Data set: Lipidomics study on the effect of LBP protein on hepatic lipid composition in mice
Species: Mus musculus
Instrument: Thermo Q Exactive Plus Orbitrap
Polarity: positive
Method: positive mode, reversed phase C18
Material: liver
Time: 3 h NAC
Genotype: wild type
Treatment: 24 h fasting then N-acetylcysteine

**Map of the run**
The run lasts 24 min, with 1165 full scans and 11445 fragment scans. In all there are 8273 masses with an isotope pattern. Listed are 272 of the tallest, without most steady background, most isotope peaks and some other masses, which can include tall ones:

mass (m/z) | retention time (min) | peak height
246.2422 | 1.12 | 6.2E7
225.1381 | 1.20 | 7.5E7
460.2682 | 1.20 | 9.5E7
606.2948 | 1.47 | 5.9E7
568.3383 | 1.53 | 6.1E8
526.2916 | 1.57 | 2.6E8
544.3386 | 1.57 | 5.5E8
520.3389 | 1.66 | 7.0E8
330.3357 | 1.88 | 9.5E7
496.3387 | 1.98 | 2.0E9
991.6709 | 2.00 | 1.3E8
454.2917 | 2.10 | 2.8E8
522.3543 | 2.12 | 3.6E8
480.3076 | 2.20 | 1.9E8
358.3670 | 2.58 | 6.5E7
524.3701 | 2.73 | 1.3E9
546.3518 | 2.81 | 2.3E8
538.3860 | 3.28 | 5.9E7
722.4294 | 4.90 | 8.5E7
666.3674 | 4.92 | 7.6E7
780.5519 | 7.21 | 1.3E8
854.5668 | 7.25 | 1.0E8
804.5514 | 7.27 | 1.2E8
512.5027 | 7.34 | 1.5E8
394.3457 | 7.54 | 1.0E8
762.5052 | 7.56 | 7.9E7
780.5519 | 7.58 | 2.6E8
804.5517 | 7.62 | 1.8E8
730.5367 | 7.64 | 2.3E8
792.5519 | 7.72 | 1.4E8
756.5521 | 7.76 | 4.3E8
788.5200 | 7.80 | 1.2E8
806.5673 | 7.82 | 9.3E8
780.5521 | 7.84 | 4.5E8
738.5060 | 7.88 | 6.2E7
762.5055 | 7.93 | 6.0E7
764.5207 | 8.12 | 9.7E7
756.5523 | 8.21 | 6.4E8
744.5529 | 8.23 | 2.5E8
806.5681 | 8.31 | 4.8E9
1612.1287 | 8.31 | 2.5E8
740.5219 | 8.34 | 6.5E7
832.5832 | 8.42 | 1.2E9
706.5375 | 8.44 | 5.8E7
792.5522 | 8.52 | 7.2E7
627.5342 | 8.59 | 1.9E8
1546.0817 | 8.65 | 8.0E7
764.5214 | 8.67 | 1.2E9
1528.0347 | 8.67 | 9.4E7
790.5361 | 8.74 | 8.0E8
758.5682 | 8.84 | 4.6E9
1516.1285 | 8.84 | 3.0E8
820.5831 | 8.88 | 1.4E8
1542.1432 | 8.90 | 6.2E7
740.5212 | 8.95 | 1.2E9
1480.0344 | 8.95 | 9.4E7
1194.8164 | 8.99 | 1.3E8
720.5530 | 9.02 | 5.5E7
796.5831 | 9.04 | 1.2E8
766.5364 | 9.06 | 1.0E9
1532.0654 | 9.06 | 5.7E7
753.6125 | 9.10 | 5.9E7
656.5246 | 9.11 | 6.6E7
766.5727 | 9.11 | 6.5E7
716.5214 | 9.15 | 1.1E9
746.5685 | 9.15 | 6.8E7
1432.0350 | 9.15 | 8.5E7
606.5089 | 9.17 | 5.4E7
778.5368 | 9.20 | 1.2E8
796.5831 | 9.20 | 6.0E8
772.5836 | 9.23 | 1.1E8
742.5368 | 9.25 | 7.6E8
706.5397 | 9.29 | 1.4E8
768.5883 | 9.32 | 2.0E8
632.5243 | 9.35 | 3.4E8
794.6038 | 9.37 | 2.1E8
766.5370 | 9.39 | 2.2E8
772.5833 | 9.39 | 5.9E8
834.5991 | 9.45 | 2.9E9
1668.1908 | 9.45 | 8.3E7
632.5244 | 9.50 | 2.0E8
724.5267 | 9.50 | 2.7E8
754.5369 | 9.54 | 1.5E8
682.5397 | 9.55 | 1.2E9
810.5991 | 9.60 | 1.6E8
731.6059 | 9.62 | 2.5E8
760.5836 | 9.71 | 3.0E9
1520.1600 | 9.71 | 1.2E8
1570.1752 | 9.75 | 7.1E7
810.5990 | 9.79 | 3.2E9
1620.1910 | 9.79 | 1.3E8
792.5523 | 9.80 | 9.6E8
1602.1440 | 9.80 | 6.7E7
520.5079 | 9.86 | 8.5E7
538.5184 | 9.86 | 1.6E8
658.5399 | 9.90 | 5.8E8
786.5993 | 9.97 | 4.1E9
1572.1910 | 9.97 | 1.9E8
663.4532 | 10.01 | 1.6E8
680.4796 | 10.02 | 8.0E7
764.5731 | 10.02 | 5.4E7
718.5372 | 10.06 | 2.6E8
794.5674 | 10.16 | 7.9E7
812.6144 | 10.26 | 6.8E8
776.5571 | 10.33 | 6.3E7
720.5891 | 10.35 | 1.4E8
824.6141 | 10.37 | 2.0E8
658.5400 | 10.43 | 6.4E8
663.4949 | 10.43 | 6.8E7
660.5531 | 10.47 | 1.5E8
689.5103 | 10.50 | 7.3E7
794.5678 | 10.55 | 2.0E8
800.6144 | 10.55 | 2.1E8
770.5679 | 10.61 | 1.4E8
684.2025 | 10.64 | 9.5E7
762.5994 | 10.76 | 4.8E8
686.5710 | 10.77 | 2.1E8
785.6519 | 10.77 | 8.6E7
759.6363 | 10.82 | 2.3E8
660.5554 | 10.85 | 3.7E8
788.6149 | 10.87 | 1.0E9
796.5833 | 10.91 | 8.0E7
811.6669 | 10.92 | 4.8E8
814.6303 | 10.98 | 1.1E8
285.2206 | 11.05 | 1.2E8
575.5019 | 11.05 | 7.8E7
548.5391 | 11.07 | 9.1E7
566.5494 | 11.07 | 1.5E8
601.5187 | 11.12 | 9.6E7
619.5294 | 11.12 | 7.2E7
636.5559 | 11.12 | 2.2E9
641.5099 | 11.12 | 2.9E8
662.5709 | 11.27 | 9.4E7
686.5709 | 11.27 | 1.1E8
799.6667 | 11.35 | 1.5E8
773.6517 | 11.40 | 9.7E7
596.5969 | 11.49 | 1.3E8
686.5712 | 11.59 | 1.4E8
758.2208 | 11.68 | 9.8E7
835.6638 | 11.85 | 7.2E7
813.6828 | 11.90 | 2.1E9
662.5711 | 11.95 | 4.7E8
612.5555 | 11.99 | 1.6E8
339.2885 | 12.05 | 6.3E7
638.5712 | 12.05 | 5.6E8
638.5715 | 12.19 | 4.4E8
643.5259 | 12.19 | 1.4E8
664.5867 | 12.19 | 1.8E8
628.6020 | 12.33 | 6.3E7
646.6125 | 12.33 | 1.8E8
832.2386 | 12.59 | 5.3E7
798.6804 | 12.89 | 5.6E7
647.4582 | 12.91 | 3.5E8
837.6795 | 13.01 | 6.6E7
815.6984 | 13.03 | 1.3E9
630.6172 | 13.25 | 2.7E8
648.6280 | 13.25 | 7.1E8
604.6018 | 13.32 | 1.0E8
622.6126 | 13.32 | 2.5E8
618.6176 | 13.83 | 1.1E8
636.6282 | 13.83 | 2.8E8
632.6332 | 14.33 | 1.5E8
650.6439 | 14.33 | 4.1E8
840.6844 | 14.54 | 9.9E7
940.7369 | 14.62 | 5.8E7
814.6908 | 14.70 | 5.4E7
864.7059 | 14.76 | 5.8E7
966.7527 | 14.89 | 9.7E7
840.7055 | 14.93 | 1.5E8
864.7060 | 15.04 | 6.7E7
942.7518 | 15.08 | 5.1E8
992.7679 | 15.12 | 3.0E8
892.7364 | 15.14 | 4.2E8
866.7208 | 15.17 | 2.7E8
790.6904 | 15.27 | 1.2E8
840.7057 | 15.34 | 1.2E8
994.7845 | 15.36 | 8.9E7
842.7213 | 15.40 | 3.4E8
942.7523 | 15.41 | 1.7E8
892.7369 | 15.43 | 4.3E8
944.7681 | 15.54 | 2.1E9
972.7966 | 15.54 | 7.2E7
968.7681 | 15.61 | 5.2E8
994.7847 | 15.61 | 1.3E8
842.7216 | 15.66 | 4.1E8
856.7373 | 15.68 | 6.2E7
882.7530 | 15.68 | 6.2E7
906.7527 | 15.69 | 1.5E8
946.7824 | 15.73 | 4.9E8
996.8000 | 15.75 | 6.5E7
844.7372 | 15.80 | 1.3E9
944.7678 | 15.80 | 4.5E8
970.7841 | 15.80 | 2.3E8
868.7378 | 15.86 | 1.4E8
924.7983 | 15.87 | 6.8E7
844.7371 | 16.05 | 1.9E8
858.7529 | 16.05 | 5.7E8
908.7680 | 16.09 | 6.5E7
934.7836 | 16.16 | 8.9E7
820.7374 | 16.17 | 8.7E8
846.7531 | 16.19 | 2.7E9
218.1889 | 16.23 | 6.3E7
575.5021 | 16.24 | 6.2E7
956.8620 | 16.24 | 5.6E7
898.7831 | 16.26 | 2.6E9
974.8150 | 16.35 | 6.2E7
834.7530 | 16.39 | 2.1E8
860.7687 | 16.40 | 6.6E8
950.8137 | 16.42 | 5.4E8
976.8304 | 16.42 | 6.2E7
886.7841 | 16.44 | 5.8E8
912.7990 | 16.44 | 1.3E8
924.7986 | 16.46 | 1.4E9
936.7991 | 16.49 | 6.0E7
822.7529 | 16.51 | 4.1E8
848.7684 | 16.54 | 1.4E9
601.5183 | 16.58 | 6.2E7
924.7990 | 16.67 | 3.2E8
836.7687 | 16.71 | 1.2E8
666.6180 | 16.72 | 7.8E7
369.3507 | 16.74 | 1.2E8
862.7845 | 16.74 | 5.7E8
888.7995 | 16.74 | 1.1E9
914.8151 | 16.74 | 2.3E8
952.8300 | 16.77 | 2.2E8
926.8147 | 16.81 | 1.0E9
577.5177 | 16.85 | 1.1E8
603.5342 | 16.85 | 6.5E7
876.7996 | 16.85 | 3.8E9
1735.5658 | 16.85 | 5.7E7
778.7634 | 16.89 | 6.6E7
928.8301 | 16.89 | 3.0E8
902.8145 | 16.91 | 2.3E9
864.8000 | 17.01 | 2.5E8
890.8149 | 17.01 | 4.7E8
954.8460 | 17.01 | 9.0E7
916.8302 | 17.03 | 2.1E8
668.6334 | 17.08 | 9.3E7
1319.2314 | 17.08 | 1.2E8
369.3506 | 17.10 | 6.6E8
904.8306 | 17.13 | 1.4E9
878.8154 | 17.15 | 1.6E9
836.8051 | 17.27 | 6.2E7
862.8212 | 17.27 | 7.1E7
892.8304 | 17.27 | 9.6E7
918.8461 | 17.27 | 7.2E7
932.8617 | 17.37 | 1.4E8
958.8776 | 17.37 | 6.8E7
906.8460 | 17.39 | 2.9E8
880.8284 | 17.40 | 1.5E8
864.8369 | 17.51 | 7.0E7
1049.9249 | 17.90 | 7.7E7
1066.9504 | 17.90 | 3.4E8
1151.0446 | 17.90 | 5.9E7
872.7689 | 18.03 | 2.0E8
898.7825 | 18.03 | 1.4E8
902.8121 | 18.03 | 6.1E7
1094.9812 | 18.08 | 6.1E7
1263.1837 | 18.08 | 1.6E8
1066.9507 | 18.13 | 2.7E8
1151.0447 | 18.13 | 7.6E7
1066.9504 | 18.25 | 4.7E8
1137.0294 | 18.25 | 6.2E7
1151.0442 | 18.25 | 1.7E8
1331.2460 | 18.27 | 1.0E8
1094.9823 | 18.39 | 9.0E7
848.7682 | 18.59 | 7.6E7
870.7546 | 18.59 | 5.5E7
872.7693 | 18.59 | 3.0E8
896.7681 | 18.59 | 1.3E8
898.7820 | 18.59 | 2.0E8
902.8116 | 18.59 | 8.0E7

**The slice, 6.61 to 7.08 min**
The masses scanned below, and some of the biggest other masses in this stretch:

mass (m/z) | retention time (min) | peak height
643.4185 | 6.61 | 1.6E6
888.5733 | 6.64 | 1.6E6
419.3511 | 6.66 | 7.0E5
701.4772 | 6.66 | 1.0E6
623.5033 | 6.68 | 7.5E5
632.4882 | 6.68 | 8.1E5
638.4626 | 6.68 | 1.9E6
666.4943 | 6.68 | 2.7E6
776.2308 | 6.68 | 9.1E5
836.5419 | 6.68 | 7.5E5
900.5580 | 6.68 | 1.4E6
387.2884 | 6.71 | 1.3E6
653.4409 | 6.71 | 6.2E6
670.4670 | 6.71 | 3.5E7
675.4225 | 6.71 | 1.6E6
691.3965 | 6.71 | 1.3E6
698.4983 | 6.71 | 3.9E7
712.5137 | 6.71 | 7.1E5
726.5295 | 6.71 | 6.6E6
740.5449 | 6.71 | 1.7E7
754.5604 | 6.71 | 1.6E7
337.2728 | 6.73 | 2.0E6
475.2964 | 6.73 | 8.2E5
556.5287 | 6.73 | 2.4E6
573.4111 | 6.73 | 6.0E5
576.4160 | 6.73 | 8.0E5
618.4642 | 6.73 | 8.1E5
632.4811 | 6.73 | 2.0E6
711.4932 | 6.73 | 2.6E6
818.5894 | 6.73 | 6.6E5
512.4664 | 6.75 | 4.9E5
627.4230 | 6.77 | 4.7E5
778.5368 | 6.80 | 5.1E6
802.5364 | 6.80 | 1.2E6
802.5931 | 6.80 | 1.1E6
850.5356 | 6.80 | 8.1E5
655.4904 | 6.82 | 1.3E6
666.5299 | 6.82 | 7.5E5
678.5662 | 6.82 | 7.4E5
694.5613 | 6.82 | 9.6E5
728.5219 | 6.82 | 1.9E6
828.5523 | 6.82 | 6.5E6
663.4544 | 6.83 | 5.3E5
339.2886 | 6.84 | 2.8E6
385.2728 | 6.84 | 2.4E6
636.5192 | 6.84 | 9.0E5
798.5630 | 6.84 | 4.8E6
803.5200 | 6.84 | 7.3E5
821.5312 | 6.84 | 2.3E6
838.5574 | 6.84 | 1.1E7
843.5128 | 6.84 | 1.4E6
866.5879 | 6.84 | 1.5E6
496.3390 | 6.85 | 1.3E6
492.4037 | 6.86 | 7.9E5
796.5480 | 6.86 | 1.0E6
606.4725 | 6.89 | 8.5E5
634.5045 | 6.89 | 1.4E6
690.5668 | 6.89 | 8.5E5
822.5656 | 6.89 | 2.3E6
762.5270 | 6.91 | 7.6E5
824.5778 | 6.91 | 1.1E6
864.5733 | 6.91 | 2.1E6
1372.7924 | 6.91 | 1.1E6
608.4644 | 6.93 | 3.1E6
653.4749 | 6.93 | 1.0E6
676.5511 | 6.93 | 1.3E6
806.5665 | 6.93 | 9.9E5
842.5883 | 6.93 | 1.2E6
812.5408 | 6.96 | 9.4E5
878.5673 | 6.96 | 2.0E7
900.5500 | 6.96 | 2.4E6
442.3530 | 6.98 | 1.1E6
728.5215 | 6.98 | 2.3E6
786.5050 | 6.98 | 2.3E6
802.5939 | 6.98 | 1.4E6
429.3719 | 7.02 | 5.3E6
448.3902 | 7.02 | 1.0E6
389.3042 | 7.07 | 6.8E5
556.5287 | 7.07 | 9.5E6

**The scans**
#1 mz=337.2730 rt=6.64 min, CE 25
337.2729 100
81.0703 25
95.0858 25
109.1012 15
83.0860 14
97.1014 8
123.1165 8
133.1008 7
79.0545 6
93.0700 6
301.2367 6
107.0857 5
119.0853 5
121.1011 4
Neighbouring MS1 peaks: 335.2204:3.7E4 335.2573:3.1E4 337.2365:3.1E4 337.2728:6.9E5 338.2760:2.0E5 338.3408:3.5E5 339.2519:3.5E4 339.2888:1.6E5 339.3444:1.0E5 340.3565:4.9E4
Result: C21H37O3+; most likely C21H38O4 as [M+H-H2O]+. No structure assigned.
Annotated peaks:
  m/z 337.2729 precursor
  m/z 133.1008 C10H13+
  m/z 123.1165 C9H15+
  m/z 121.1011 C9H13+
  m/z 119.0853 C9H11+
  m/z 109.1012 C8H13+
  m/z 107.0857 C8H11+
  m/z 97.1014 C7H13+
  m/z 95.0858 C7H11+
  m/z 93.0700 C7H9+
  m/z 83.0860 C6H11+
  m/z 81.0703 C6H9+
  m/z 79.0545 C6H7+

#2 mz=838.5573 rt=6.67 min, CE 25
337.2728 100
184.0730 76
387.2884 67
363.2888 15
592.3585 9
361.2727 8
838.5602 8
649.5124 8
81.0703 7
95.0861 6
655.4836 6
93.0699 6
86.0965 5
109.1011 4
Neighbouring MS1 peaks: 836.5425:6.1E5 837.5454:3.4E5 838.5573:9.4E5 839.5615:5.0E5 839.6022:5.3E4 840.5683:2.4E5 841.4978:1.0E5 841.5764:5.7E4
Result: Ion formula C46H81NO10P+; adduct and structure open.

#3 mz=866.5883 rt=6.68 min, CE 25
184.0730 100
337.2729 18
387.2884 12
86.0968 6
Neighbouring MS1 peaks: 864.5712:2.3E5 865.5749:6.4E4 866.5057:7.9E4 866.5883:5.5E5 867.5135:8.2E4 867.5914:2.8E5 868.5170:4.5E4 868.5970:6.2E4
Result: Tentatively the lipid PC 40:6;O2 (C48H84NO10P, [M+H]+).
Annotated peaks:
  m/z 184.0730 C5H15NO4P+
  m/z 86.0968 C5H12N+

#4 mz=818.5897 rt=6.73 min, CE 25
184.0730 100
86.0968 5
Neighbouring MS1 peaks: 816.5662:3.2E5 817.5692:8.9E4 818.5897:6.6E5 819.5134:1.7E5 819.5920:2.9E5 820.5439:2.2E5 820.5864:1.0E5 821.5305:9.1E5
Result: Probably PC 36:2;O2, C44H84NO10P, as [M+H]+.
Annotated peaks:
  m/z 184.0730 C5H15NO4P+
  m/z 86.0968 C5H12N+

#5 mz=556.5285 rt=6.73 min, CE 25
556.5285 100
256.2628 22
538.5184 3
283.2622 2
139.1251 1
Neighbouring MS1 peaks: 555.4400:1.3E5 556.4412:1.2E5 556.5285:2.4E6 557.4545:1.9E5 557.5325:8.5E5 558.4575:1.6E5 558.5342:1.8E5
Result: Ion formula probably C34H70NO4+. A better scan would help confirm this.

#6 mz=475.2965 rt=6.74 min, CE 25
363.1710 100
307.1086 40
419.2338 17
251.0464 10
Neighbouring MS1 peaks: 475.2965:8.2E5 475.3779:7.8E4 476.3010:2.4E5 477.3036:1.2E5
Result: Ion formula C28H44O4P+; adduct and structure open.

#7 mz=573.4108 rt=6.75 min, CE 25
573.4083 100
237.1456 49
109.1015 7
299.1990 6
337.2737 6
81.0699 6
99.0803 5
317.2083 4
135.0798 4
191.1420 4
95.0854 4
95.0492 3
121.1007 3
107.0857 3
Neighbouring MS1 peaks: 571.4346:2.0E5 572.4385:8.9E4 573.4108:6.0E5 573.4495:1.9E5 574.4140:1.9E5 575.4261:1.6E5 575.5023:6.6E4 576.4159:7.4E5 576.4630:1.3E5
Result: Small ions: 121.1007 C9H13+, 109.1015 C8H13+, 107.0857 C8H11+, 95.0854 C7H11+, 95.0492 C6H7O+, 81.0699 C6H9+.

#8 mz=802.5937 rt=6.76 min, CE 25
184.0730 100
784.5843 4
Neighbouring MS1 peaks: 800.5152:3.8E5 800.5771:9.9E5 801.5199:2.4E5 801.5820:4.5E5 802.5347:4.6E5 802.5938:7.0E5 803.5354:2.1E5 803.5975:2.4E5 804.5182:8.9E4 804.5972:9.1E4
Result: Lipid PC 36:2;O (C44H84NO9P, [M+H]+); chains and positions are not fixed.
Annotated peaks:
  m/z 784.5843 C44H83NO8P+ (H2O lost)
  m/z 184.0730 C5H15NO4P+

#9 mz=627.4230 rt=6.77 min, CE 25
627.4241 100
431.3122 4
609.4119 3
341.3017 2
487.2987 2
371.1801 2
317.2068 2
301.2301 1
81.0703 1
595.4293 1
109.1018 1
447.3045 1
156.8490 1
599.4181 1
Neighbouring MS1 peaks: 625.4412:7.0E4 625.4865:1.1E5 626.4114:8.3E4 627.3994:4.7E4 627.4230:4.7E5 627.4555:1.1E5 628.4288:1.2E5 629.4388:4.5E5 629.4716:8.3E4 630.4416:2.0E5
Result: Small ions: 109.1018 C8H13+, 81.0703 C6H9+.

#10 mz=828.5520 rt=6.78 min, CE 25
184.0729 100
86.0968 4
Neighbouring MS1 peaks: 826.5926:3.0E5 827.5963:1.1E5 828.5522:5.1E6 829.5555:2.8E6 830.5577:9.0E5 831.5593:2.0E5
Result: Ion formula C46H80NNaO8P+; adduct and structure open. Likely class: Glycerophospholipids. Another ion of the same compound would help confirm this.
Annotated peaks:
  m/z 86.0968 C5H12N+

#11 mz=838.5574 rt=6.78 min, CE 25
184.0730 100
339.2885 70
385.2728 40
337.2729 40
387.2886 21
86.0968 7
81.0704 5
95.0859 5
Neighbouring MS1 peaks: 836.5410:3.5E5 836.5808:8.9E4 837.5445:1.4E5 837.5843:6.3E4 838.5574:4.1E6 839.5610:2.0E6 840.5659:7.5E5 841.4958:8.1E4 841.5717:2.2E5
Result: Probably PS 40:5, C46H80NO10P, as [M+H]+.
Annotated peaks:
  m/z 387.2886 C25H39O3+
  m/z 339.2885 C21H39O3+
  m/z 184.0730 C5H15NO4P+
  m/z 95.0859 C7H11+
  m/z 86.0968 C5H12N+
  m/z 81.0704 C6H9+

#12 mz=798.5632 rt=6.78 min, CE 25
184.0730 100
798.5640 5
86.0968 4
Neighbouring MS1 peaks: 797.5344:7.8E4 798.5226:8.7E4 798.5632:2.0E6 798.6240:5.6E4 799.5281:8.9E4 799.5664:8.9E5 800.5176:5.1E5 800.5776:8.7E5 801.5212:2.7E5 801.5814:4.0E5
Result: Lipid PC 36:4;O (C44H80NO9P, [M+H]+); chains and positions are not fixed.
Annotated peaks:
  m/z 798.5640 precursor
  m/z 184.0730 C5H15NO4P+
  m/z 86.0968 C5H12N+

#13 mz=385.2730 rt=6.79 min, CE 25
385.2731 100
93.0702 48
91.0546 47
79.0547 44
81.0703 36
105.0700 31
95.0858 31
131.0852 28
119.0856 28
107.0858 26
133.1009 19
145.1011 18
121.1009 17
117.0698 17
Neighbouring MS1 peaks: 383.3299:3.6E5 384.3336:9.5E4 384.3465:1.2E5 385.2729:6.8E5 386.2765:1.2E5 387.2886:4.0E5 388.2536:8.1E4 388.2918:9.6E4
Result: Ion formula C25H37O3+; adduct and structure open.
Annotated peaks:
  m/z 385.2731 precursor
  m/z 145.1011 C11H13+
  m/z 133.1009 C10H13+
  m/z 131.0852 C10H11+
  m/z 121.1009 C9H13+
  m/z 119.0856 C9H11+
  m/z 117.0698 C9H9+
  m/z 107.0858 C8H11+
  m/z 105.0700 C8H9+
  m/z 95.0858 C7H11+
  m/z 93.0702 C7H9+
  m/z 91.0546 C7H7+
  m/z 81.0703 C6H9+
  m/z 79.0547 C6H7+

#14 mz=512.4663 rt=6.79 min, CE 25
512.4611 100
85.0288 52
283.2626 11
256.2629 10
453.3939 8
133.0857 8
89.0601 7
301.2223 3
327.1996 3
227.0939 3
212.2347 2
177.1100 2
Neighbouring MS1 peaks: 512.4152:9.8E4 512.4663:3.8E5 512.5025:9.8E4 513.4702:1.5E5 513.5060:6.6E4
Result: Precursor loses C3H9N to 453.3939. Small ions: 89.0601 C4H9O2+, 85.0288 C4H5O2+.

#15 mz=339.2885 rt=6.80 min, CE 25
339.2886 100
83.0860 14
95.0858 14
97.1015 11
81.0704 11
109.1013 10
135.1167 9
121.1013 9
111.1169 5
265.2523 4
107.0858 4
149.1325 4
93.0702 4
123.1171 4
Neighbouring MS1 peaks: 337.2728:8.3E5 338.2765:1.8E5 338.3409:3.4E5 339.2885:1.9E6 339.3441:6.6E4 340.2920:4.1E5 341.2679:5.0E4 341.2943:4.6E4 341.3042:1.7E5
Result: Ion formula C21H39O3+; adduct and structure open. Likely class: Glycerolipids.
Annotated peaks:
  m/z 339.2886 precursor
  m/z 265.2523 C18H33O+ (C3H6O2 lost)
  m/z 149.1325 C11H17+
  m/z 135.1167 C10H15+
  m/z 123.1171 C9H15+
  m/z 121.1013 C9H13+
  m/z 111.1169 C8H15+
  m/z 109.1013 C8H13+
  m/z 107.0858 C8H11+
  m/z 97.1015 C7H13+
  m/z 95.0858 C7H11+
  m/z 93.0702 C7H9+
  m/z 83.0860 C6H11+
  m/z 81.0704 C6H9+

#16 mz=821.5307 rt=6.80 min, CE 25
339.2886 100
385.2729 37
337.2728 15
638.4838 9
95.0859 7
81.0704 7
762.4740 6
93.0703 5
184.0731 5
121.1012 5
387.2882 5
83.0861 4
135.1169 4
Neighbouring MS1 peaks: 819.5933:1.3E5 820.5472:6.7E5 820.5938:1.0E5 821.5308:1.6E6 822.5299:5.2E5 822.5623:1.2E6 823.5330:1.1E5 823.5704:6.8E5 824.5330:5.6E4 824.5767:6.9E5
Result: Appears at about the same time as scan 2, and together they fit one molecule, C46H77O10P, as [M+NH4]+ there and [M+H]+ here. So this ion is probably C46H78O10P+.
Annotated peaks:
  m/z 339.2886 C21H39O3+
  m/z 135.1169 C10H15+
  m/z 121.1012 C9H13+
  m/z 95.0859 C7H11+
  m/z 93.0703 C7H9+
  m/z 83.0861 C6H11+
  m/z 81.0704 C6H9+

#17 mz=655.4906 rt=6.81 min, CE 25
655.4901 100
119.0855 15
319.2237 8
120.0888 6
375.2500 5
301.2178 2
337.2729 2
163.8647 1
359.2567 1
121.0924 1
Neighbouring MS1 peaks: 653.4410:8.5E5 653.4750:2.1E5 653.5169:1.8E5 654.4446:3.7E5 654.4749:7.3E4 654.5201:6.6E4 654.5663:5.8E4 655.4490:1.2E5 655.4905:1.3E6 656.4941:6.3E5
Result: Ion formula probably C39H68NaO6+.
Annotated peaks:
  m/z 655.4901 precursor
  m/z 375.2500 C21H36NaO4+
  m/z 359.2567 C21H36NaO3+
  m/z 319.2237 C18H32NaO3+
  m/z 301.2178 C20H29O2+
  m/z 119.0855 C9H11+

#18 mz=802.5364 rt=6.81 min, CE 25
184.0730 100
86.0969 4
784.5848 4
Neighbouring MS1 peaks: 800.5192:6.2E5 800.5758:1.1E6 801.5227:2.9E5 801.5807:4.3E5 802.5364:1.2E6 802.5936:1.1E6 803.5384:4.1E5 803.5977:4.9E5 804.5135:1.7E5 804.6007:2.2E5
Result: PC 38:8, C46H76NO8P, [M+H]+; phosphatidylcholine by its class-specific fragments.
Annotated peaks:
  m/z 184.0730 C5H15NO4P+
  m/z 86.0969 C5H12N+

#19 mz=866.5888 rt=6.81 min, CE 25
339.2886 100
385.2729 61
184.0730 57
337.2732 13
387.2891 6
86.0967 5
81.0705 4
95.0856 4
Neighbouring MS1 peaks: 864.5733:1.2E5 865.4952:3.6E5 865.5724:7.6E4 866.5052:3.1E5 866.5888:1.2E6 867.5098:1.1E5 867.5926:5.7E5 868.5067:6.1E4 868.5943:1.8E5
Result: C48H85NO10P+; most likely C48H84NO10P as [M+H]+. No structure assigned. Likely class: Glycerophospholipids.
Annotated peaks:
  m/z 387.2891 C25H39O3+
  m/z 339.2886 C21H39O3+
  m/z 337.2732 C21H37O3+
  m/z 184.0730 C5H15NO4P+
  m/z 95.0856 C7H11+
  m/z 86.0967 C5H12N+
  m/z 81.0705 C6H9+

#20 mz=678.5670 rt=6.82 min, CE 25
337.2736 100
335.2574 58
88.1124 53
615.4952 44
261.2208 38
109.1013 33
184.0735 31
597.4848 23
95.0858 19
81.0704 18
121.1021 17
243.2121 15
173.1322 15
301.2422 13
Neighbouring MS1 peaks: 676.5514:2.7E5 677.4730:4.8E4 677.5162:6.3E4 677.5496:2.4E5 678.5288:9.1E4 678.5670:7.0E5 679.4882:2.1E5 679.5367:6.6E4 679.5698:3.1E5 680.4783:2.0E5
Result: Small ions: 173.1322 C13H17+, 121.1021 C9H13+, 109.1013 C8H13+, 95.0858 C7H11+, 88.1124 C5H14N+, 81.0704 C6H9+.

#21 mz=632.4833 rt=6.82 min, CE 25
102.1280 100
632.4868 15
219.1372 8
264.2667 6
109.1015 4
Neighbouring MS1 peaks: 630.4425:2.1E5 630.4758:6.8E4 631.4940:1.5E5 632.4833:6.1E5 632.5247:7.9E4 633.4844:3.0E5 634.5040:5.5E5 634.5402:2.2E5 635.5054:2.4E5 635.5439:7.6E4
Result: Small ions: 102.1280 C6H16N+. Tentative formulas, best first: C33H66N3O8+ 0.47.

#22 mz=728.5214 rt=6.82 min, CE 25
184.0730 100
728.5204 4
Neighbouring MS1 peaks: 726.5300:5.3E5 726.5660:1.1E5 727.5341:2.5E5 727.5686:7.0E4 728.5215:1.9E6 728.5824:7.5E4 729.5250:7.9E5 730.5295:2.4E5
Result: Lipid PC 32:3 (C40H74NO8P, [M+H]+); chains and positions are not fixed.
Annotated peaks:
  m/z 728.5204 precursor
  m/z 184.0730 C5H15NO4P+

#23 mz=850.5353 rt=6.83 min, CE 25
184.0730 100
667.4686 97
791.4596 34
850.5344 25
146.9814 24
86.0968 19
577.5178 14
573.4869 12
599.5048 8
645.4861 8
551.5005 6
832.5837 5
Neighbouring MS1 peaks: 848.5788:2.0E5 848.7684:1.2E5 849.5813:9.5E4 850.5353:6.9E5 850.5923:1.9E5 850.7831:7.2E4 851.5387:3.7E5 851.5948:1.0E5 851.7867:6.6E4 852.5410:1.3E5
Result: Ion formula C48H78NNaO8P+; adduct and structure open. Likely class: Glycerophospholipids.
Annotated peaks:
  m/z 850.5344 precursor
  m/z 551.5005 C33H68NaO4+
  m/z 146.9814 C2H5NaO4P+
  m/z 86.0968 C5H12N+

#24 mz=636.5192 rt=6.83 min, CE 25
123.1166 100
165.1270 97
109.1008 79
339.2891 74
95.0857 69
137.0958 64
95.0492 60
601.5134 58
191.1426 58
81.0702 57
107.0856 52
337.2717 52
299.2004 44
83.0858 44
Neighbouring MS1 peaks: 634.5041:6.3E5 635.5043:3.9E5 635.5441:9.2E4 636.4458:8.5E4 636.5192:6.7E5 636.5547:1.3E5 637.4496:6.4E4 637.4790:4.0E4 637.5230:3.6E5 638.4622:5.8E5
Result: Small ions: 123.1166 C9H15+, 109.1008 C8H13+, 107.0856 C8H11+, 95.0857 C7H11+, 95.0492 C6H7O+, 83.0858 C6H11+, 81.0702 C6H9+.

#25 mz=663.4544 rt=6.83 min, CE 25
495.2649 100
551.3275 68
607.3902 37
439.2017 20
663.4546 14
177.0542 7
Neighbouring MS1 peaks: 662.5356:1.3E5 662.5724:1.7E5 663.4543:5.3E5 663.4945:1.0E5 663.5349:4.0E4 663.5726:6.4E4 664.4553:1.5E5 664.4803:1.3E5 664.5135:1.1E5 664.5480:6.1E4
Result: Tris(2,4-di-tert-butylphenyl)phosphate, C42H63O4P, [M+H]+, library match (level 2). SMILES CC(C)(C)c1ccc(OP(=O)(Oc2ccc(C(C)(C)C)cc2C(C)(C)C)Oc2ccc(C(C)(C)C)cc2C(C)(C)C)c(C(C)(C)C)c1. Belongs to Organic phosphoric acids and derivatives.
Annotated peaks:
  m/z 663.4546 precursor
  m/z 607.3902 C38H56O4P+ (C4H8 lost)
  m/z 551.3275 C34H48O4P+
  m/z 495.2649 C30H40O4P+

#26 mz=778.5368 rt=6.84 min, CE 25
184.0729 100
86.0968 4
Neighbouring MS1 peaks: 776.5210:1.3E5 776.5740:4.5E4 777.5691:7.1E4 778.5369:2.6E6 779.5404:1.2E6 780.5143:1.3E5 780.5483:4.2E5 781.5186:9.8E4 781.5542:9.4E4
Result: C44H77NO8P+; most likely C44H76NO8P as [M+H]+. No structure assigned. Likely class: Glycerophospholipids.
Annotated peaks:
  m/z 184.0729 C5H15NO4P+
  m/z 86.0968 C5H12N+

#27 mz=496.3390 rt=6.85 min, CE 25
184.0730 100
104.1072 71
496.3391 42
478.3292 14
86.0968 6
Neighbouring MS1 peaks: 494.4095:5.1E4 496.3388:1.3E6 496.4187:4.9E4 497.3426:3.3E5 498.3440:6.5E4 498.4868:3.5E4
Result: [M+H]+ of LPC 16:0, C24H50NO7P (rule-based lipid annotation).
Annotated peaks:
  m/z 496.3391 precursor
  m/z 478.3292 C24H49NO6P+ (H2O lost)
  m/z 184.0730 C5H15NO4P+
  m/z 104.1072 C5H14NO+
  m/z 86.0968 C5H12N+

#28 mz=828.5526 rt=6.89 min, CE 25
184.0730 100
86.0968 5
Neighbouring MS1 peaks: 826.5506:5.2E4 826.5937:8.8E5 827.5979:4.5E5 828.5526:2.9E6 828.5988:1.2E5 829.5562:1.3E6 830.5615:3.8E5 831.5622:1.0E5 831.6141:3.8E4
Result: C48H79NO8P+; most likely C48H78NO8P as [M+H]+. No structure assigned. Likely class: Glycerophospholipids.
Annotated peaks:
  m/z 184.0730 C5H15NO4P+
  m/z 86.0968 C5H12N+

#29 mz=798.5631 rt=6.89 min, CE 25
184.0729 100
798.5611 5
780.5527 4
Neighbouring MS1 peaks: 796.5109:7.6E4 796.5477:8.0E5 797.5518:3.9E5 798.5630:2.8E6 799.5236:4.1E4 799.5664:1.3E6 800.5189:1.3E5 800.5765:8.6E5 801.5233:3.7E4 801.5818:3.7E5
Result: Lipid PC 36:4;O (C44H80NO9P, [M+H]+); chains and positions are not fixed.
Annotated peaks:
  m/z 798.5611 precursor
  m/z 780.5527 C44H79NO8P+ (H2O lost)
  m/z 184.0729 C5H15NO4P+

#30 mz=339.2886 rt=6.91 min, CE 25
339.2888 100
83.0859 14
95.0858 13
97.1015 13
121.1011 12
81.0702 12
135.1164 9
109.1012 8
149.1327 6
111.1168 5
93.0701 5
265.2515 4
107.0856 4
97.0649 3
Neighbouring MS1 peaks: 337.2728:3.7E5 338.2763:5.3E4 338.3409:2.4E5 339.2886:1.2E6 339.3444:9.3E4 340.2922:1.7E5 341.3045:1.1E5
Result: Ion formula C21H39O3+; adduct and structure open. Likely class: Glycerolipids.
Annotated peaks:
  m/z 339.2888 precursor
  m/z 149.1327 C11H17+
  m/z 135.1164 C10H15+
  m/z 121.1011 C9H13+
  m/z 111.1168 C8H15+
  m/z 109.1012 C8H13+
  m/z 107.0856 C8H11+
  m/z 97.1015 C7H13+
  m/z 97.0649 C6H9O+
  m/z 95.0858 C7H11+
  m/z 93.0701 C7H9+
  m/z 83.0859 C6H11+
  m/z 81.0702 C6H9+

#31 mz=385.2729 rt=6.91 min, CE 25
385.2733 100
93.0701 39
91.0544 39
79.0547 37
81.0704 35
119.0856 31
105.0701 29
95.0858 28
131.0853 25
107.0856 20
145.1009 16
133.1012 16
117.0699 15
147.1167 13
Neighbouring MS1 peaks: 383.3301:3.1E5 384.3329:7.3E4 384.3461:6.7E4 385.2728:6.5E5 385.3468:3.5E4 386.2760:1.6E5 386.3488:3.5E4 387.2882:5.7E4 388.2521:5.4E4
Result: Ion formula C25H37O3+; adduct and structure open.
Annotated peaks:
  m/z 385.2733 precursor
  m/z 147.1167 C11H15+
  m/z 145.1009 C11H13+
  m/z 133.1012 C10H13+
  m/z 131.0853 C10H11+
  m/z 119.0856 C9H11+
  m/z 117.0699 C9H9+
  m/z 107.0856 C8H11+
  m/z 105.0701 C8H9+
  m/z 95.0858 C7H11+
  m/z 93.0701 C7H9+
  m/z 91.0544 C7H7+
  m/z 81.0704 C6H9+
  m/z 79.0547 C6H7+

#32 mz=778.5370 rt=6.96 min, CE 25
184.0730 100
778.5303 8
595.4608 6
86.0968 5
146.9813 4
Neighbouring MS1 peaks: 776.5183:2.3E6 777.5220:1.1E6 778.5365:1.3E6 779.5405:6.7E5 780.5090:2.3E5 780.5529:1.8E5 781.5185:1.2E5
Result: C44H77NO8P+; most likely C44H76NO8P as [M+H]+. No structure assigned. Likely class: Glycerophospholipids.
Annotated peaks:
  m/z 184.0730 C5H15NO4P+
  m/z 86.0968 C5H12N+

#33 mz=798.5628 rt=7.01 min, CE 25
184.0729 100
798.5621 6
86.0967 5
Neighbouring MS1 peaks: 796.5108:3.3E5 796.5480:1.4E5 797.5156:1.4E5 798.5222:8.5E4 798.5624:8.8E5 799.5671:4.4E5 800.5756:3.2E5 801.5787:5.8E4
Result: Lipid PC 36:4;O (C44H80NO9P, [M+H]+); chains and positions are not fixed.
Annotated peaks:
  m/z 798.5621 precursor
  m/z 184.0729 C5H15NO4P+
  m/z 86.0967 C5H12N+

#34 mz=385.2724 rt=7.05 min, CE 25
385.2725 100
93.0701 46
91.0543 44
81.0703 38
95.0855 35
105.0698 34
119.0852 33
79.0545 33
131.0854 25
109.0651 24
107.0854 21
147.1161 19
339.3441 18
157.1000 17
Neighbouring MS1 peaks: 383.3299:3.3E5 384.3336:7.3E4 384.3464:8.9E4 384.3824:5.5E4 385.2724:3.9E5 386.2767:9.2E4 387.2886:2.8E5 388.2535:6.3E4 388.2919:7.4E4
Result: Ion formula C25H37O3+; adduct and structure open.
Annotated peaks:
  m/z 385.2725 precursor
  m/z 131.0854 C10H11+
  m/z 119.0852 C9H11+
  m/z 109.0651 C7H9O+
  m/z 107.0854 C8H11+
  m/z 105.0698 C8H9+
  m/z 95.0855 C7H11+
  m/z 93.0701 C7H9+
  m/z 91.0543 C7H7+
  m/z 81.0703 C6H9+
  m/z 79.0545 C6H7+

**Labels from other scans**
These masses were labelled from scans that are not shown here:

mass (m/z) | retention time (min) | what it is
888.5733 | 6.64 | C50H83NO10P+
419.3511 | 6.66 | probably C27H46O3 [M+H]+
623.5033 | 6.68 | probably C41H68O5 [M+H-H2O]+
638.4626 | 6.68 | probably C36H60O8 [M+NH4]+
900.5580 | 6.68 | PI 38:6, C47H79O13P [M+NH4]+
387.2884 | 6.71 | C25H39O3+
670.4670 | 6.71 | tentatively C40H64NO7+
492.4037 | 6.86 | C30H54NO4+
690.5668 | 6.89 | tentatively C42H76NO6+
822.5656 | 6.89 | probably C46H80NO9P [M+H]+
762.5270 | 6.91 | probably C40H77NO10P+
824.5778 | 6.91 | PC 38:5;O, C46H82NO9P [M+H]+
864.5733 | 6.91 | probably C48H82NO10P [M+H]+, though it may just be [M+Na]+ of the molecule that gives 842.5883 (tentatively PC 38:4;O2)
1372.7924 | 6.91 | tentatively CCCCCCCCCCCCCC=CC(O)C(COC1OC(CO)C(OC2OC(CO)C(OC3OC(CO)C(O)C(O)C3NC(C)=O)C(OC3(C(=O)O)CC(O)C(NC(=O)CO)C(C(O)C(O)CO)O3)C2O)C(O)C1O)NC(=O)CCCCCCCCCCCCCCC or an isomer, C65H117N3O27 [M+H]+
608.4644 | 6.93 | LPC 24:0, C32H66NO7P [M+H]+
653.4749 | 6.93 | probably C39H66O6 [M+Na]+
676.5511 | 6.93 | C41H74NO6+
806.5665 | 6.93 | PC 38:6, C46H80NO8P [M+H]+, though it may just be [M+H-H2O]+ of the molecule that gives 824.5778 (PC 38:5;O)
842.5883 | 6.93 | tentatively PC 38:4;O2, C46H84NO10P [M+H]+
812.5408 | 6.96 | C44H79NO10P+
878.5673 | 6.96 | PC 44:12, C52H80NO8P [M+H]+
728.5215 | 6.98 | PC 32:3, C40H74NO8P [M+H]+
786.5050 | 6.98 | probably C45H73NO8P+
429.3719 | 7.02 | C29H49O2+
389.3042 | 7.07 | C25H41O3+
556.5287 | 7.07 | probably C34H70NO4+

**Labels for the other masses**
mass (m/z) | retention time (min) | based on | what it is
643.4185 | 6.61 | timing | probably [M+Na]+ of the molecule that gives 638.4626 (C36H60O8)
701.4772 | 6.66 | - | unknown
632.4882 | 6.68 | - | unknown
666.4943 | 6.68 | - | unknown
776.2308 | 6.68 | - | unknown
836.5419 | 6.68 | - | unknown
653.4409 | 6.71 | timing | probably [M+H]+ of the molecule that gives 670.4670 (tentatively C40H60O7)
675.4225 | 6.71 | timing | probably [M+Na]+ of the molecule that gives 670.4670 (tentatively C40H60O7)
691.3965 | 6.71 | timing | probably [M+K]+ of the molecule that gives 670.4670 (tentatively C40H60O7)
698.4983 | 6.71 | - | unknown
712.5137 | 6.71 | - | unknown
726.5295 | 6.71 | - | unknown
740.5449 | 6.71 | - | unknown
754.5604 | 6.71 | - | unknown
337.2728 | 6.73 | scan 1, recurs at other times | probably C21H38O4 [M+H-H2O]+ (perhaps background, or a peak's tail)
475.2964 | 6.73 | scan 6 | probably C28H44O4P+
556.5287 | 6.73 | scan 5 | tentatively C34H70NO4+
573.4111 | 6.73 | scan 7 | unknown
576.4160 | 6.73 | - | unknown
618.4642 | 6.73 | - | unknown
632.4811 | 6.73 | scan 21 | unknown
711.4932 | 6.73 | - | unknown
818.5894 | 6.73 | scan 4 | likely PC 36:2;O2, C44H84NO10P [M+H]+
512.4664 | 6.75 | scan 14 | unknown
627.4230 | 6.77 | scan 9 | unknown
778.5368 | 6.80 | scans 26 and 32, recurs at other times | probably C44H76NO8P [M+H]+ (perhaps background, or a peak's tail)
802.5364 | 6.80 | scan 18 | PC 38:8, C46H76NO8P [M+H]+
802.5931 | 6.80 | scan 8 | PC 36:2;O, C44H84NO9P [M+H]+
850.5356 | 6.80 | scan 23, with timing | probably [M+Na]+ of the molecule that gives 828.5523 (C48H78NO8P)
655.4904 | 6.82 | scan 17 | tentatively C39H68NaO6+
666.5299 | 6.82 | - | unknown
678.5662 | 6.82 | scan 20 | unknown
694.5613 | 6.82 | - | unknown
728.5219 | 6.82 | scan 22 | PC 32:3, C40H74NO8P [M+H]+
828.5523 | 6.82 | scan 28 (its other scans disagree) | probably C48H78NO8P [M+H]+
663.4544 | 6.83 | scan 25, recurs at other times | putatively Tris(2,4-di-tert-butylphenyl)phosphate, C42H63O4P [M+H]+, usually a lab contaminant (perhaps background, or a peak's tail)
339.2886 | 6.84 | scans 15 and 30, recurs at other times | C21H39O3+ (perhaps background, or a peak's tail)
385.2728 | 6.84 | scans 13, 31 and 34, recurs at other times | C25H37O3+ (perhaps background, or a peak's tail)
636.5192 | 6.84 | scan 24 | unknown
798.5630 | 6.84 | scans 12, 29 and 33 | PC 36:4;O, C44H80NO9P [M+H]+
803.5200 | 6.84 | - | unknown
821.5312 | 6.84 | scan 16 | tentatively C46H78O10P+, which with 843.5128 fits [M+H]+ of C46H77O10P
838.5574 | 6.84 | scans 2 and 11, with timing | likely PS 40:5, C46H80NO10P [M+H]+, though it may just be [M+NH4]+ of the molecule that gives 821.5312 (tentatively C46H77O10P)
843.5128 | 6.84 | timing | probably [M+Na]+ of the molecule that gives 821.5312 (tentatively C46H77O10P)
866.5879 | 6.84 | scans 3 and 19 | tentatively PC 40:6;O2, C48H84NO10P [M+H]+
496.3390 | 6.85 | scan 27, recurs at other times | LPC 16:0, C24H50NO7P [M+H]+ (perhaps background, or a peak's tail)
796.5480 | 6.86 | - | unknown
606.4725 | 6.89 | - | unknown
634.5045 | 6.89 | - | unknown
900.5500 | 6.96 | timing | probably [M+Na]+ of the molecule that gives 878.5673 (PC 44:12)
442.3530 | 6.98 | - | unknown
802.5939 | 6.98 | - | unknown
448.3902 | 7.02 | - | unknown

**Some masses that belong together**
- At 6.68 min, 2 masses probably come from one molecule, C36H60O8: 638.4626 [M+NH4]+ and 643.4185 [M+Na]+.
- At 6.71 min, 4 masses probably come from one molecule, C40H60O7: 670.4670 [M+NH4]+, 653.4409 [M+H]+, 675.4225 [M+Na]+ and 691.3965 [M+K]+.
- At 6.82 min, 2 masses probably come from one molecule, C48H78NO8P: 828.5523 [M+H]+ and 850.5356 [M+Na]+.
- At 6.84 min, 2 masses probably come from one molecule, C46H77O10P: 821.5312 [M+H]+ and 843.5128 [M+Na]+.
- At 6.96 min, 2 masses probably come from one molecule, PC 44:12 (C52H80NO8P): 878.5673 [M+H]+ and 900.5500 [M+Na]+.